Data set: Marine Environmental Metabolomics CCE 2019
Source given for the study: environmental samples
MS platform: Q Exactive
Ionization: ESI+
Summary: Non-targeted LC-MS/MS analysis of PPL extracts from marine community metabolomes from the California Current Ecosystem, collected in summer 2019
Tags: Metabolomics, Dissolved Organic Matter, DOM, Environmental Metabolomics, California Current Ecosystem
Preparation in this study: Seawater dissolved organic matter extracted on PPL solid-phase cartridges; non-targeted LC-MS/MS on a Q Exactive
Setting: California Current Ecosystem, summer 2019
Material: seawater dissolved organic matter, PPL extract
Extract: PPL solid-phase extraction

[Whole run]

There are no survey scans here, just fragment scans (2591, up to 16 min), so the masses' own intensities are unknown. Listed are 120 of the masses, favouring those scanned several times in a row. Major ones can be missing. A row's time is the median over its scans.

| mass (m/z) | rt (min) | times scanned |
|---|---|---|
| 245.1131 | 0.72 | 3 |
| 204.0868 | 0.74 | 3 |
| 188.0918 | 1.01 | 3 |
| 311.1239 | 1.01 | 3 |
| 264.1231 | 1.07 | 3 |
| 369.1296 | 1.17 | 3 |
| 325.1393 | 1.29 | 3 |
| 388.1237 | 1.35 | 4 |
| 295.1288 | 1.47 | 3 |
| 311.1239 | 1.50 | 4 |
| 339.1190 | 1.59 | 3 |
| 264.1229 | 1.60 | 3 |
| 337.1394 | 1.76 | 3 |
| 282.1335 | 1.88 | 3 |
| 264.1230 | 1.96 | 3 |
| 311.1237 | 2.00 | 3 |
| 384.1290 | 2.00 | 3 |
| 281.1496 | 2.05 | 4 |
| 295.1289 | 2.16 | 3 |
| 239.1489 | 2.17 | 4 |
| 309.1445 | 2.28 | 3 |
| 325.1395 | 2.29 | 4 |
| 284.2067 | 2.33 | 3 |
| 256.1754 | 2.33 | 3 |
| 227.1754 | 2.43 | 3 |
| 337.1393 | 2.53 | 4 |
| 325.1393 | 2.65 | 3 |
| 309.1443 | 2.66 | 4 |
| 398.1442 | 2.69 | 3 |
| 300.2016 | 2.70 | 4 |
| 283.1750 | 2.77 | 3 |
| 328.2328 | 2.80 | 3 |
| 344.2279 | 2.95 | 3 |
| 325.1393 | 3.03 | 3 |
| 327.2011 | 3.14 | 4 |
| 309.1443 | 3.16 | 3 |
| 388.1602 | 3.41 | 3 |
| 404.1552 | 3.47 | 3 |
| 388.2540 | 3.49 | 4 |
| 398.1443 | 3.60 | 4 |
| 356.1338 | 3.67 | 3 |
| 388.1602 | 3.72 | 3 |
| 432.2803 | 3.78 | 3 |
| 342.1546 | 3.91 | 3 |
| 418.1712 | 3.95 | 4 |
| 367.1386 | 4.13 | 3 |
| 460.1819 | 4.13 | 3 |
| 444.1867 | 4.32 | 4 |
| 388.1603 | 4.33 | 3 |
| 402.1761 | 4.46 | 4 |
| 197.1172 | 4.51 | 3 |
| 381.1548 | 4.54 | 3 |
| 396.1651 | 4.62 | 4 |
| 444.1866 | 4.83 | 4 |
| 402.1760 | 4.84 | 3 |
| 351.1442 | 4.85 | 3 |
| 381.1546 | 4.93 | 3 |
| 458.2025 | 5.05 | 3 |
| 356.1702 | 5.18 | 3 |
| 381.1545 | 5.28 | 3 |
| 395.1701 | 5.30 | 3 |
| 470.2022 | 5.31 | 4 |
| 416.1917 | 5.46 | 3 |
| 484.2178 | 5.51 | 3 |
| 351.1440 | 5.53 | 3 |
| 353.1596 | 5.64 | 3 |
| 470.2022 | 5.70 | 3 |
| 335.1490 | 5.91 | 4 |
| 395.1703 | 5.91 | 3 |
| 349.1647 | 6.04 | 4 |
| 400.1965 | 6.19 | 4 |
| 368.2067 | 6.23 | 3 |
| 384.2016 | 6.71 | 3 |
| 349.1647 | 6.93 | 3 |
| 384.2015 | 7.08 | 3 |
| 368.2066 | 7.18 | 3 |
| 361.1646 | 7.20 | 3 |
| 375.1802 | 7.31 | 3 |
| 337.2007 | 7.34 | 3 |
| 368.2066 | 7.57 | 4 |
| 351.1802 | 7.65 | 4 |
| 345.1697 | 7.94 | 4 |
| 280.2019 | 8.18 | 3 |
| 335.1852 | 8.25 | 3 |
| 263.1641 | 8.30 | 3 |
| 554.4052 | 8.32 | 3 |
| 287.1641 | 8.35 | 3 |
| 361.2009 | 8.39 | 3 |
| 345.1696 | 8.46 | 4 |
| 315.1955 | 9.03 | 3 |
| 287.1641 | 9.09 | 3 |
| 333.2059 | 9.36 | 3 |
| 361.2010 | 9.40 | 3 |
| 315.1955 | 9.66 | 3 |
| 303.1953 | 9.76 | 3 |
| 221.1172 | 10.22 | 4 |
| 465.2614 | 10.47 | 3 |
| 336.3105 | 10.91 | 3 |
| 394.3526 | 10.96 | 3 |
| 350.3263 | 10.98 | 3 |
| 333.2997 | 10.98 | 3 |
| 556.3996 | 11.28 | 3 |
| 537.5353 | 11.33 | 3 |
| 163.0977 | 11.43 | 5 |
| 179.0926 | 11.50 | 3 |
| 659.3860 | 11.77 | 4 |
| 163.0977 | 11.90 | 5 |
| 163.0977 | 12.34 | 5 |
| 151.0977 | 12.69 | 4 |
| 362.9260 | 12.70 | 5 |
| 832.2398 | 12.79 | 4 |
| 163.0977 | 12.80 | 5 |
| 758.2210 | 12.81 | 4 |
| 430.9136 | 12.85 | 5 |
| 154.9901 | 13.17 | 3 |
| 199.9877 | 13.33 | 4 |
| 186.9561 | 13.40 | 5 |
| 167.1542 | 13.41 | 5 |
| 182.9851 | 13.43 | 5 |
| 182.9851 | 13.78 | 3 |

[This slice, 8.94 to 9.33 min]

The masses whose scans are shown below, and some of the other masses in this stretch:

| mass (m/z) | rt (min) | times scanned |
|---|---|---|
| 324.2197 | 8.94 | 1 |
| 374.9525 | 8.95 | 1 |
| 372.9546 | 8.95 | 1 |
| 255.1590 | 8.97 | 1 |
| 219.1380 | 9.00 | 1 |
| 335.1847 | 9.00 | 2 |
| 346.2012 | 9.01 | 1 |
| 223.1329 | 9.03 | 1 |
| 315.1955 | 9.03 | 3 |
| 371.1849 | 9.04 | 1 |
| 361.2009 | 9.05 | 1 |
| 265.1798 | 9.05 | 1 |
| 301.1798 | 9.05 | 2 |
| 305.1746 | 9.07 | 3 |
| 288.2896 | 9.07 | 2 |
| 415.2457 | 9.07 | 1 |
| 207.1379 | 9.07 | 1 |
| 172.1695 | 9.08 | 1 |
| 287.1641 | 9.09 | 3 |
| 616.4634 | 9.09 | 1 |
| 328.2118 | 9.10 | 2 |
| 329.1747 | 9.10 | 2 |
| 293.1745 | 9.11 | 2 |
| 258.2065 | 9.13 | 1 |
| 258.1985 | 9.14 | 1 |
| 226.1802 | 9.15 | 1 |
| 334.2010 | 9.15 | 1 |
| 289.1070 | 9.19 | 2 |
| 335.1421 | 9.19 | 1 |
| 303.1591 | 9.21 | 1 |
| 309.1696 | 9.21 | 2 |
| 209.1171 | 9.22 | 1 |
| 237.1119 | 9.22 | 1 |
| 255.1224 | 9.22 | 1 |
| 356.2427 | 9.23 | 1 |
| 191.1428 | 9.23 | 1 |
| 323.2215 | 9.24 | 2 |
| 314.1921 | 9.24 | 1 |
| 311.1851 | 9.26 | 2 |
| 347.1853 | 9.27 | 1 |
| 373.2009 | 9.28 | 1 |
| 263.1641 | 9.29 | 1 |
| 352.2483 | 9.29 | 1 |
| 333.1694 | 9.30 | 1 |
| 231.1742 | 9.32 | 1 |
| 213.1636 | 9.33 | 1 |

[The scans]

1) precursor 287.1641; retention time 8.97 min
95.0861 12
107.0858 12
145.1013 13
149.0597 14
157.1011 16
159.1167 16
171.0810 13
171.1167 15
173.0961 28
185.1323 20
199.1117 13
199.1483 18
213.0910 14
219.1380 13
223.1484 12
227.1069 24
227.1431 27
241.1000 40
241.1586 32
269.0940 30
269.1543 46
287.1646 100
Ion formula C18H23O3+; adduct and structure open.
Annotated peaks: 95.0861: C7H11+; 107.0858: C8H11+; 149.0597: C9H9O2+; 157.1011: C12H13+; 159.1167: C12H15+; 171.0810: C12H11O+; 171.1167: C13H15+; 173.0961: C12H13O+; 185.1323: C14H17+; 199.1117: C14H15O+; 199.1483: C15H19+; 213.0910: C14H13O2+; 219.1380: C14H19O2+; 223.1484: C17H19+; 227.1069: C15H15O2+; 227.1431: C16H19O+; 241.1586: C17H21O+; 269.1543: C18H21O2+; 287.1646: C18H23O3+ (precursor)

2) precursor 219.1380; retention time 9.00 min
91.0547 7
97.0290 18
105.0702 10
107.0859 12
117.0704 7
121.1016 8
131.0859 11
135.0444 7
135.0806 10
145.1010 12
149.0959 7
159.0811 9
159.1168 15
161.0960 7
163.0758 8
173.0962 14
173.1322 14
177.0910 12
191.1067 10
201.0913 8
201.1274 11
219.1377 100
Ion formula C14H19O2+; adduct and structure open.
Annotated peaks: 91.0547: C7H7+; 97.0290: C5H5O2+; 105.0702: C8H9+; 107.0859: C8H11+; 117.0704: C9H9+; 121.1016: C9H13+; 131.0859: C10H11+; 135.0444: C8H7O2+; 135.0806: C9H11O+; 149.0959: C10H13O+; 159.0811: C11H11O+; 159.1168: C12H15+; 161.0960: C11H13O+; 163.0758: C10H11O2+; 173.0962: C12H13O+; 173.1322: C13H17+; 177.0910: C11H13O2+; 191.1067: C12H15O2+; 201.1274: C14H17O+; 219.1377: C14H19O2+ (precursor)

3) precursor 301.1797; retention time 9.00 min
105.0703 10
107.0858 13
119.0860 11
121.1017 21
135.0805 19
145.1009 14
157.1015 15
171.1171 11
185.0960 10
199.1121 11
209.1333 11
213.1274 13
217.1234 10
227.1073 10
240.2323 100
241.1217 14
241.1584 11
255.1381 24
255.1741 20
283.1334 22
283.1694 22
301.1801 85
Ion formula C19H25O3+; adduct and structure open.
Annotated peaks: 105.0703: C8H9+; 107.0858: C8H11+; 119.0860: C9H11+; 121.1017: C9H13+; 135.0805: C9H11O+; 157.1015: C12H13+; 171.1171: C13H15+; 185.0960: C13H13O+; 199.1121: C14H15O+; 209.1333: C16H17+; 213.1274: C15H17O+; 217.1234: C14H17O2+; 227.1073: C15H15O2+; 255.1381: C17H19O2+; 283.1694: C19H23O2+; 301.1801: C19H25O3+ (precursor)

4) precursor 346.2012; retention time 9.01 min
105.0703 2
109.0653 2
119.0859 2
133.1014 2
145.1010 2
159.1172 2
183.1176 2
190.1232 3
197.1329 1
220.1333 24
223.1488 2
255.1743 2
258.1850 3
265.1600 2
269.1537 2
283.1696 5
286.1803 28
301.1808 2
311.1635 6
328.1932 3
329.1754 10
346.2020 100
Ion formula C20H28NO4+; adduct and structure open.
Annotated peaks: 105.0703: C8H9+; 109.0653: C7H9O+; 119.0859: C9H11+; 133.1014: C10H13+; 159.1172: C12H15+; 183.1176: C14H15+; 190.1232: C12H16NO+; 197.1329: C15H17+; 220.1333: C13H18NO2+; 223.1488: C17H19+; 255.1743: C18H23O+; 265.1600: C19H21O+; 269.1537: C18H21O2+; 283.1696: C19H23O2+; 286.1803: C18H24NO2+; 301.1808: C19H25O3+; 329.1754: C20H25O4+; 346.2020: C20H28NO4+ (precursor)

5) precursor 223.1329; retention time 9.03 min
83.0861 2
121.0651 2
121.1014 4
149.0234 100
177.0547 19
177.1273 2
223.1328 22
C13H19O3+; most likely C13H18O3 as [M+H]+. No structure assigned. Some main peaks are unassigned, so the spectrum may be mixed.

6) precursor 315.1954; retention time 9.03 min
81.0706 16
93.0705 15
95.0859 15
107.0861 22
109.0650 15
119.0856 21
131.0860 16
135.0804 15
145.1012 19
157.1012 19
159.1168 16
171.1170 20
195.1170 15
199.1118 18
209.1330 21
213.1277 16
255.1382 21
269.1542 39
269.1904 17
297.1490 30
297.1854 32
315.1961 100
Ion formula C20H27O3+; adduct and structure open.
Annotated peaks: 81.0706: C6H9+; 93.0705: C7H9+; 95.0859: C7H11+; 107.0861: C8H11+; 109.0650: C7H9O+; 119.0856: C9H11+; 131.0860: C10H11+; 135.0804: C9H11O+; 157.1012: C12H13+; 159.1168: C12H15+; 171.1170: C13H15+; 195.1170: C15H15+; 199.1118: C14H15O+; 209.1330: C16H17+; 213.1277: C15H17O+; 255.1382: C17H19O2+; 269.1542: C18H21O2+; 269.1904: C19H25O+; 297.1854: C20H25O2+; 315.1961: C20H27O3+ (precursor)

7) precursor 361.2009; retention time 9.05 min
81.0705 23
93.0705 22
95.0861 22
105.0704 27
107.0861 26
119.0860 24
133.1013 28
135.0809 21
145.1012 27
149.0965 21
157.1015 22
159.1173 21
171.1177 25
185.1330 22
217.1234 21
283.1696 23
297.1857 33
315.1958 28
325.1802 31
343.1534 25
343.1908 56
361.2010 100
Ion formula C21H29O5+; adduct and structure open.
Annotated peaks: 81.0705: C6H9+; 93.0705: C7H9+; 95.0861: C7H11+; 105.0704: C8H9+; 107.0861: C8H11+; 119.0860: C9H11+; 133.1013: C10H13+; 135.0809: C9H11O+; 149.0965: C10H13O+; 157.1015: C12H13+; 159.1173: C12H15+; 171.1177: C13H15+; 185.1330: C14H17+; 217.1234: C14H17O2+; 283.1696: C19H23O2+; 297.1857: C20H25O2+; 315.1958: C20H27O3+; 325.1802: C21H25O3+; 343.1908: C21H27O4+; 361.2010: C21H29O5+ (precursor)

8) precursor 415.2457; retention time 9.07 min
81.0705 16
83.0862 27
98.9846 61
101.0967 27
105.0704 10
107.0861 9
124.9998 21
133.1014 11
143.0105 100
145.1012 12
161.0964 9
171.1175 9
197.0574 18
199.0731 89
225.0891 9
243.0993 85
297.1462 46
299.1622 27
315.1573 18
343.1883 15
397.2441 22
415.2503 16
[M+H]+ of C18H39O8P; best candidate, uncertain: bis(2-butoxyethyl) 2-(3-hydroxybutoxy)ethyl phosphate, CCCCOCCOP(=O)(OCCOCCCC)OCCOCCC(C)O. Class: Organic phosphoric acids and derivatives.
Annotated peaks: 81.0705: C6H9+; 83.0862: C6H11+; 98.9846: H4O4P+; 101.0967: C6H13O+; 105.0704: C8H9+; 107.0861: C8H11+; 124.9998: C2H6O4P+; 133.1014: C10H13+; 143.0105: C2H8O5P+; 161.0964: C11H13O+; 171.1175: C13H15+; 197.0574: C6H14O5P+; 199.0731: C6H16O5P+; 225.0891: C8H18O5P+; 243.0993: C8H20O6P+; 297.1462: C12H26O6P+; 299.1622: C12H28O6P+; 315.1573: C12H28O7P+; 343.1883: C14H32O7P+; 415.2503: C18H40O8P+ (precursor)
Chance of each structure for C18H39O8P [M+H]+: bis(2-butoxyethyl) 2-(3-hydroxybutoxy)ethyl phosphate, CCCCOCCOP(=O)(OCCOCCCC)OCCOCCC(C)O: 0.57; bis(2-butoxyethyl) 2-(4-hydroxybutoxy)ethyl phosphate, CCCCOCCOP(=O)(OCCOCCCC)OCCOCCCCO: 0.10; bis(2-butoxyethyl) 2-(1-hydroxybutoxy)ethyl phosphate, CCCCOCCOP(=O)(OCCOCCCC)OCCOC(O)CCC: 0.05; bis(2-butoxyethyl) 2-(2-hydroxybutoxy)ethyl phosphate, CCCCOCCOP(=O)(OCCOCCCC)OCCOCC(O)CC (in silico): 0.04; something else: 0.24

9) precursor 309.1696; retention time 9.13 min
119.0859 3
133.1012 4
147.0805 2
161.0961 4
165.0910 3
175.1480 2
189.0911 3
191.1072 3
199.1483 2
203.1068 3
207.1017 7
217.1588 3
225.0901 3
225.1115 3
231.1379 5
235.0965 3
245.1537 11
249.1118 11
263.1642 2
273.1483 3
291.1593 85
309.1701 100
C17H25O5+; most likely C17H24O5 as [M+H]+. No structure assigned.
Annotated peaks: 133.1012: C10H13+; 161.0961: C11H13O+; 191.1072: C12H15O2+; 207.1017: C12H15O3+; 231.1379: C15H19O2+; 245.1537: C16H21O2+; 291.1593: C17H23O4+; 309.1701: C17H25O5+ (precursor)

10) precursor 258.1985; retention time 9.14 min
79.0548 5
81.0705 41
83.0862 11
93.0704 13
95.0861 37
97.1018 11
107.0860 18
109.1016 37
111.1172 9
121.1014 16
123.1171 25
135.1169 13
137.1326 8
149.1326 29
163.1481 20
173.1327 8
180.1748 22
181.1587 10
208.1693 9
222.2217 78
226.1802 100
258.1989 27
Precursor loses HCl to 222.2217. Fragments with one fitting formula: 173.1327 C13H17+, 149.1326 C11H17+, 137.1326 C10H17+, 135.1169 C10H15+, 123.1171 C9H15+, 121.1014 C9H13+, 111.1172 C8H15+, 109.1016 C8H13+, 107.0860 C8H11+, 97.1018 C7H13+, 95.0861 C7H11+, 93.0704 C7H9+, 83.0862 C6H11+, 81.0705 C6H9+, 79.0548 C6H7+. No formula scored well. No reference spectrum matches.

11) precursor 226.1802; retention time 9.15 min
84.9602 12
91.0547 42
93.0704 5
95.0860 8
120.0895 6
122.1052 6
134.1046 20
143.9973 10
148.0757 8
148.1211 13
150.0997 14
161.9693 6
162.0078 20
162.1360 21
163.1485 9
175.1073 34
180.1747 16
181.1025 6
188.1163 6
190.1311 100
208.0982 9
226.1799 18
Ion formula C13H24NO2+; adduct and structure open. A better scan would help confirm this. Some main peaks are unassigned, so the spectrum may be mixed.

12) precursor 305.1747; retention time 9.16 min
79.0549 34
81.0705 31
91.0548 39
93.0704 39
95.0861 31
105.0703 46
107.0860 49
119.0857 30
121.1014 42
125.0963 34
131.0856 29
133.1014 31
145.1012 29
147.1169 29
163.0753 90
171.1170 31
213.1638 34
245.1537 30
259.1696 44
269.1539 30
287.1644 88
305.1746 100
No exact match. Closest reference: 12,15-dihydroxy-7-methyl-8-oxabicyclo[11.3.0]hexadeca-2,10-dien-9-one, CC1CCCC=CC2CC(O)CC2C(O)C=CC(=O)O1 ([M+H-H2O]+ 263.1642), shifted by +42.0106 (+C2H2O). That gives C18H25O4+. The link is tentative.
Annotated peaks: 79.0549: C6H7+; 81.0705: C6H9+; 91.0548: C7H7+; 93.0704: C7H9+; 95.0861: C7H11+; 105.0703: C8H9+; 107.0860: C8H11+; 119.0857: C9H11+; 121.1014: C9H13+; 125.0963: C8H13O+; 131.0856: C10H11+; 133.1014: C10H13+; 147.1169: C11H15+; 163.0753: C10H11O2+; 171.1170: C13H15+; 245.1537: C16H21O2+; 259.1696: C17H23O2+; 269.1539: C18H21O2+; 287.1644: C18H23O3+; 305.1746: C18H25O4+ (precursor)

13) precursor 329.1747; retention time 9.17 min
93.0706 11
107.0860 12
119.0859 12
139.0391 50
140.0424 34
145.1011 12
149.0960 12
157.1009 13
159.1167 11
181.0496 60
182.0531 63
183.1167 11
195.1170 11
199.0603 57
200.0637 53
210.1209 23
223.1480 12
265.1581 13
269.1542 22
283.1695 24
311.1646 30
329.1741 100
Ion formula C20H25O4+; adduct and structure open.
Annotated peaks: 93.0706: C7H9+; 107.0860: C8H11+; 119.0859: C9H11+; 139.0391: C7H7O3+; 149.0960: C10H13O+; 157.1009: C12H13+; 159.1167: C12H15+; 181.0496: C9H9O4+; 183.1167: C14H15+; 195.1170: C15H15+; 223.1480: C17H19+; 269.1542: C18H21O2+; 283.1695: C19H23O2+; 311.1646: C20H23O3+; 329.1741: C20H25O4+ (precursor)

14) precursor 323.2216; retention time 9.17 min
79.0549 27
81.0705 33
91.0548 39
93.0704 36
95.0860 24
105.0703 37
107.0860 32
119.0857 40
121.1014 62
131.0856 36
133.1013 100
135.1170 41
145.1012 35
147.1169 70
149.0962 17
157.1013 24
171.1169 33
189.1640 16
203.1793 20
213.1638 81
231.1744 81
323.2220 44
Ion formula C19H31O4+; adduct and structure open.
Annotated peaks: 79.0549: C6H7+; 81.0705: C6H9+; 91.0548: C7H7+; 93.0704: C7H9+; 95.0860: C7H11+; 105.0703: C8H9+; 107.0860: C8H11+; 119.0857: C9H11+; 121.1014: C9H13+; 131.0856: C10H11+; 133.1013: C10H13+; 135.1170: C10H15+; 147.1169: C11H15+; 149.0962: C10H13O+; 157.1013: C12H13+; 171.1169: C13H15+; 189.1640: C14H21+; 203.1793: C15H23+; 213.1638: C16H21+; 231.1744: C16H23O+; 323.2220: C19H31O4+ (precursor)

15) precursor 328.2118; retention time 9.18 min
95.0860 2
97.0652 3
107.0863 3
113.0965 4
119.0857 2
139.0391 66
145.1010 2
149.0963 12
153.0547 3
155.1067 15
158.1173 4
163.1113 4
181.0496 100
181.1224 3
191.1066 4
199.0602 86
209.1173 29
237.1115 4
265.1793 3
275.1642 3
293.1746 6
C17H30NO5+; most likely C17H26O5 as [M+NH4]+. No structure assigned.
Annotated peaks: 139.0391: C7H7O3+; 149.0963: C10H13O+; 155.1067: C9H15O2+; 158.1173: C8H16NO2+; 199.0602: C9H11O5+; 209.1173: C12H17O3+

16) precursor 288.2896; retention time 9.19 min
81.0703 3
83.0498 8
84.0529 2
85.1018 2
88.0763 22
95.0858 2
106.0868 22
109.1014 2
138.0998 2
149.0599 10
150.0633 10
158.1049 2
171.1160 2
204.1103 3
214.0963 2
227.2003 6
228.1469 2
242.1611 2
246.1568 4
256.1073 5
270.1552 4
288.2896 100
Ion formula C17H38NO2+; adduct and structure open.
Annotated peaks: 81.0703: C6H9+; 83.0498: C5H7O+; 85.1018: C6H13+; 95.0858: C7H11+; 109.1014: C8H13+; 288.2896: C17H38NO2+ (precursor)

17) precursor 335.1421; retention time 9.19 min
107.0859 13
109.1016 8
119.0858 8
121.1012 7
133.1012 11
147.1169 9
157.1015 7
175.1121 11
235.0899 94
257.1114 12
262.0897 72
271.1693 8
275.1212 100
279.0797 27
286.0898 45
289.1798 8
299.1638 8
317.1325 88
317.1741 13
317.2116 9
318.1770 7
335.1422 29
Precursor loses H2O to 317.1325, C4H8 to 279.0797, C2H4O2 to 275.1212. Fragments with one fitting formula: 157.1015 C12H13+, 147.1169 C11H15+, 133.1012 C10H13+, 121.1012 C9H13+, 119.0858 C9H11+, 109.1016 C8H13+, 107.0859 C8H11+. No formula scored well. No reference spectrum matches.

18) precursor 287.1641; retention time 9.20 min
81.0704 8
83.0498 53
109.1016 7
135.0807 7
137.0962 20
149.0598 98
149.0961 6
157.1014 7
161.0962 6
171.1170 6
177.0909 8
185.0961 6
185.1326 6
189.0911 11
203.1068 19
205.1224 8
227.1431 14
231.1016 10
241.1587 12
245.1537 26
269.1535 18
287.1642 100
Ion formula C18H23O3+; adduct and structure open.
Annotated peaks: 81.0704: C6H9+; 83.0498: C5H7O+; 109.1016: C8H13+; 135.0807: C9H11O+; 137.0962: C9H13O+; 149.0598: C9H9O2+; 149.0961: C10H13O+; 157.1014: C12H13+; 161.0962: C11H13O+; 171.1170: C13H15+; 177.0909: C11H13O2+; 185.0961: C13H13O+; 185.1326: C14H17+; 189.0911: C12H13O2+; 203.1068: C13H15O2+; 205.1224: C13H17O2+; 227.1431: C16H19O+; 231.1016: C14H15O3+; 241.1587: C17H21O+; 245.1537: C16H21O2+; 269.1535: C18H21O2+; 287.1642: C18H23O3+ (precursor)

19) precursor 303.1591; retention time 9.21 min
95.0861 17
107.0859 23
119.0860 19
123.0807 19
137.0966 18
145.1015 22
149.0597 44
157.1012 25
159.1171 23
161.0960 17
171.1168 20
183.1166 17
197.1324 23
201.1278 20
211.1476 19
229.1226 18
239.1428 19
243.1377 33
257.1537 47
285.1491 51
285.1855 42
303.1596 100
Ion formula C18H23O4+; adduct and structure open.
Annotated peaks: 95.0861: C7H11+; 107.0859: C8H11+; 119.0860: C9H11+; 123.0807: C8H11O+; 137.0966: C9H13O+; 149.0597: C9H9O2+; 157.1012: C12H13+; 159.1171: C12H15+; 161.0960: C11H13O+; 171.1168: C13H15+; 183.1166: C14H15+; 197.1324: C15H17+; 201.1278: C14H17O+; 229.1226: C15H17O2+; 257.1537: C17H21O2+; 285.1491: C18H21O3+; 303.1596: C18H23O4+ (precursor)

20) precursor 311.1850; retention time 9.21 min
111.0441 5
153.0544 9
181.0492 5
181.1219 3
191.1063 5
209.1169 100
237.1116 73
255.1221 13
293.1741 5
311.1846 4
Ion formula C17H27O5+; adduct and structure open. A better scan would help confirm this.

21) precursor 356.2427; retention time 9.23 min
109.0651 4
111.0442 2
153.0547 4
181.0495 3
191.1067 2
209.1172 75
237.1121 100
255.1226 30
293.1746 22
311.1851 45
C19H34NO5+; most likely C19H30O5 as [M+NH4]+. No structure assigned.

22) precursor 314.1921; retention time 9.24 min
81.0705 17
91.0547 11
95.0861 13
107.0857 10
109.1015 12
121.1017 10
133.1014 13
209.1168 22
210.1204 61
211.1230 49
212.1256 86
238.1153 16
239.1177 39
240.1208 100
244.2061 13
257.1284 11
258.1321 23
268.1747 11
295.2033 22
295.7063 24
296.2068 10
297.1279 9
Fragments with one fitting formula: 133.1014 C10H13+, 121.1017 C9H13+, 109.1015 C8H13+, 107.0857 C8H11+, 95.0861 C7H11+, 91.0547 C7H7+, 81.0705 C6H9+. No formula scored well. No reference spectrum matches.

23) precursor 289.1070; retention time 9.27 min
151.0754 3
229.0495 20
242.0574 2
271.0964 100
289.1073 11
Ion formula probably C16H17O5+. Possibly formed in the source.
Annotated peaks: 229.0495: C13H9O4+; 271.0964: C16H15O4+; 289.1073: C16H17O5+ (precursor)

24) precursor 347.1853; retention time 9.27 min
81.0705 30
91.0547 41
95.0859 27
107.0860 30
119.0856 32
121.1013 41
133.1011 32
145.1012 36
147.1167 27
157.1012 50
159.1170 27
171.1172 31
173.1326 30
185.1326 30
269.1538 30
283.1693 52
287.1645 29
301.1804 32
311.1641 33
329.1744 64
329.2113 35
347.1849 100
Ion formula C20H27O5+; adduct and structure open.
Annotated peaks: 81.0705: C6H9+; 91.0547: C7H7+; 95.0859: C7H11+; 107.0860: C8H11+; 119.0856: C9H11+; 121.1013: C9H13+; 133.1011: C10H13+; 147.1167: C11H15+; 157.1012: C12H13+; 159.1170: C12H15+; 171.1172: C13H15+; 173.1326: C13H17+; 185.1326: C14H17+; 269.1538: C18H21O2+; 283.1693: C19H23O2+; 287.1645: C18H23O3+; 301.1804: C19H25O3+; 347.1849: C20H27O5+ (precursor)

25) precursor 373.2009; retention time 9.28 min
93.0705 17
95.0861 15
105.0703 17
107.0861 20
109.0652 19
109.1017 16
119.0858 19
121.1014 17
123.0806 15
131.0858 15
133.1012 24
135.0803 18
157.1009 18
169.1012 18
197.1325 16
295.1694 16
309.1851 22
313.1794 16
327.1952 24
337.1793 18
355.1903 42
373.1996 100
Precursor loses H2O to 355.1903, CH2O2 + H2O to 309.1851. Fragments with one fitting formula: 169.1012 C13H13+, 133.1012 C10H13+, 131.0858 C10H11+, 123.0806 C8H11O+, 121.1014 C9H13+, 119.0858 C9H11+, 109.1017 C8H13+, 109.0652 C7H9O+, 107.0861 C8H11+, 105.0703 C8H9+, 95.0861 C7H11+, 93.0705 C7H9+. No formula scored well. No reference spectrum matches.

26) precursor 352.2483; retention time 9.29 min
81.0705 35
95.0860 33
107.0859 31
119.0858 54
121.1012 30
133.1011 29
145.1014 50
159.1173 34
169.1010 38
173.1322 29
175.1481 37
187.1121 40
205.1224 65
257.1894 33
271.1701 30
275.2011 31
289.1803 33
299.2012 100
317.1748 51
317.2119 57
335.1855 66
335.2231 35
C20H34NO4+; most likely C20H30O4 as [M+NH4]+. No structure assigned.
Annotated peaks: 81.0705: C6H9+; 95.0860: C7H11+; 107.0859: C8H11+; 119.0858: C9H11+; 121.1012: C9H13+; 133.1011: C10H13+; 159.1173: C12H15+; 169.1010: C13H13+; 173.1322: C13H17+; 175.1481: C13H19+; 187.1121: C13H15O+; 205.1224: C13H17O2+; 271.1701: C18H23O2+; 275.2011: C18H27O2+; 289.1803: C18H25O3+; 299.2012: C20H27O2+; 317.2119: C20H29O3+; 335.2231: C20H31O4+

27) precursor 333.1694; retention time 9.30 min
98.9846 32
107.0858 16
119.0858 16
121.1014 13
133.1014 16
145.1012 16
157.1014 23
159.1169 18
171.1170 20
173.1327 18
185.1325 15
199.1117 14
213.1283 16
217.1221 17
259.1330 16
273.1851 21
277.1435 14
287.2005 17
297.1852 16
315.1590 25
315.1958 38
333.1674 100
Precursor loses H2O to 315.1590, C6H10O5 to 171.1170. Fragments with one fitting formula: 173.1327 C13H17+, 171.1170 C13H15+, 159.1169 C12H15+, 157.1014 C12H13+, 133.1014 C10H13+, 121.1014 C9H13+, 119.0858 C9H11+, 107.0858 C8H11+. No formula scored well. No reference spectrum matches.

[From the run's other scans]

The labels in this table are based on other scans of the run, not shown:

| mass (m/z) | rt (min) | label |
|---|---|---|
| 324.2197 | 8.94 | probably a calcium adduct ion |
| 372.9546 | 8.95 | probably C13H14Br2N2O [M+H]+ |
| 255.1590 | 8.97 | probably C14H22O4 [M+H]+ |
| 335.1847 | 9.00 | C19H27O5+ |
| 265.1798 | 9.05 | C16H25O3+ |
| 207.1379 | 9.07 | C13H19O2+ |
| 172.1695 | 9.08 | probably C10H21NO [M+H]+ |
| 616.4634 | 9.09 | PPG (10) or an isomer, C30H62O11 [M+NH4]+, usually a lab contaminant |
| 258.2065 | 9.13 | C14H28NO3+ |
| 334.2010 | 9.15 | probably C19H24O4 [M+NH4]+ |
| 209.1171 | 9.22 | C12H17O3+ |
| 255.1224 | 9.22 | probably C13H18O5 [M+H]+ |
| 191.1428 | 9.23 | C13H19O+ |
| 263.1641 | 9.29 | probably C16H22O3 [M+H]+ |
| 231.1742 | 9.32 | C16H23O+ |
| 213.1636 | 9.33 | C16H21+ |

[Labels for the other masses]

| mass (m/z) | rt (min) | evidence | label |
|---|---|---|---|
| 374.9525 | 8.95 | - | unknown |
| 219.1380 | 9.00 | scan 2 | C14H19O2+ |
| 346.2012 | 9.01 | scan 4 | C20H28NO4+ |
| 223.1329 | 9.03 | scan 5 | probably C13H18O3 [M+H]+ (the spectrum may be mixed) |
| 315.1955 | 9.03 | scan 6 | C20H27O3+ |
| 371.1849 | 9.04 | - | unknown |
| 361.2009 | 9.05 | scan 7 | C21H29O5+ |
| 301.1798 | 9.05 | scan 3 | C19H25O3+ |
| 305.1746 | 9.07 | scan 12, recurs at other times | C18H25O4+ (perhaps background, or a peak's tail) |
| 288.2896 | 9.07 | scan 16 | C17H38NO2+ |
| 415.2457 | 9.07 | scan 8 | tentatively bis(2-butoxyethyl) 2-(3-hydroxybutoxy)ethyl phosphate, C18H39O8P [M+H]+, usually a lab contaminant |
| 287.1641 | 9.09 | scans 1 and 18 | C18H23O3+ |
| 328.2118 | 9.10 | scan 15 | probably C17H26O5 [M+NH4]+ |
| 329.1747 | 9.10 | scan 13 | C20H25O4+ |
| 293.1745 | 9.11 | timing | probably [M+H-H2O]+ of the molecule that gives 328.2118 (C17H26O5) |
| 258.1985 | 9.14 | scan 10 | unknown |
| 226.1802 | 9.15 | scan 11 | probably C13H24NO2+ (the spectrum may be mixed) |
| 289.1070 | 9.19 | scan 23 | tentatively C16H17O5+ |
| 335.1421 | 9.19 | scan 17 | unknown |
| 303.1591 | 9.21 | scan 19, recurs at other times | C18H23O4+ (perhaps background, or a peak's tail) |
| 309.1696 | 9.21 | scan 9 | probably C17H24O5 [M+H]+ |
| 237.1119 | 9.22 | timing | probably [M+H-H2O]+ of the molecule that gives 255.1224 (C13H18O5) |
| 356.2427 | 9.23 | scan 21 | probably C19H30O5 [M+NH4]+ |
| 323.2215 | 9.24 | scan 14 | C19H31O4+ |
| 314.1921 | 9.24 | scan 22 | unknown |
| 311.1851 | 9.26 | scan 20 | probably C17H27O5+ |
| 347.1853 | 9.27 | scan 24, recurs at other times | C20H27O5+ (perhaps background, or a peak's tail) |
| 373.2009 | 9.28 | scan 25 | unknown |
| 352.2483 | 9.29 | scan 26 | probably C20H30O4 [M+NH4]+ |
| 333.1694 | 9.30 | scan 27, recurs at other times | unknown (perhaps background, or a peak's tail) |

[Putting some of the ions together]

- At 9.10 min, 2 masses probably come from one molecule, C17H26O5: 328.2118 [M+NH4]+ and 293.1745 [M+H-H2O]+.
- At 9.22 min, 2 masses probably come from one molecule, C13H18O5: 255.1224 [M+H]+ and 237.1119 [M+H-H2O]+.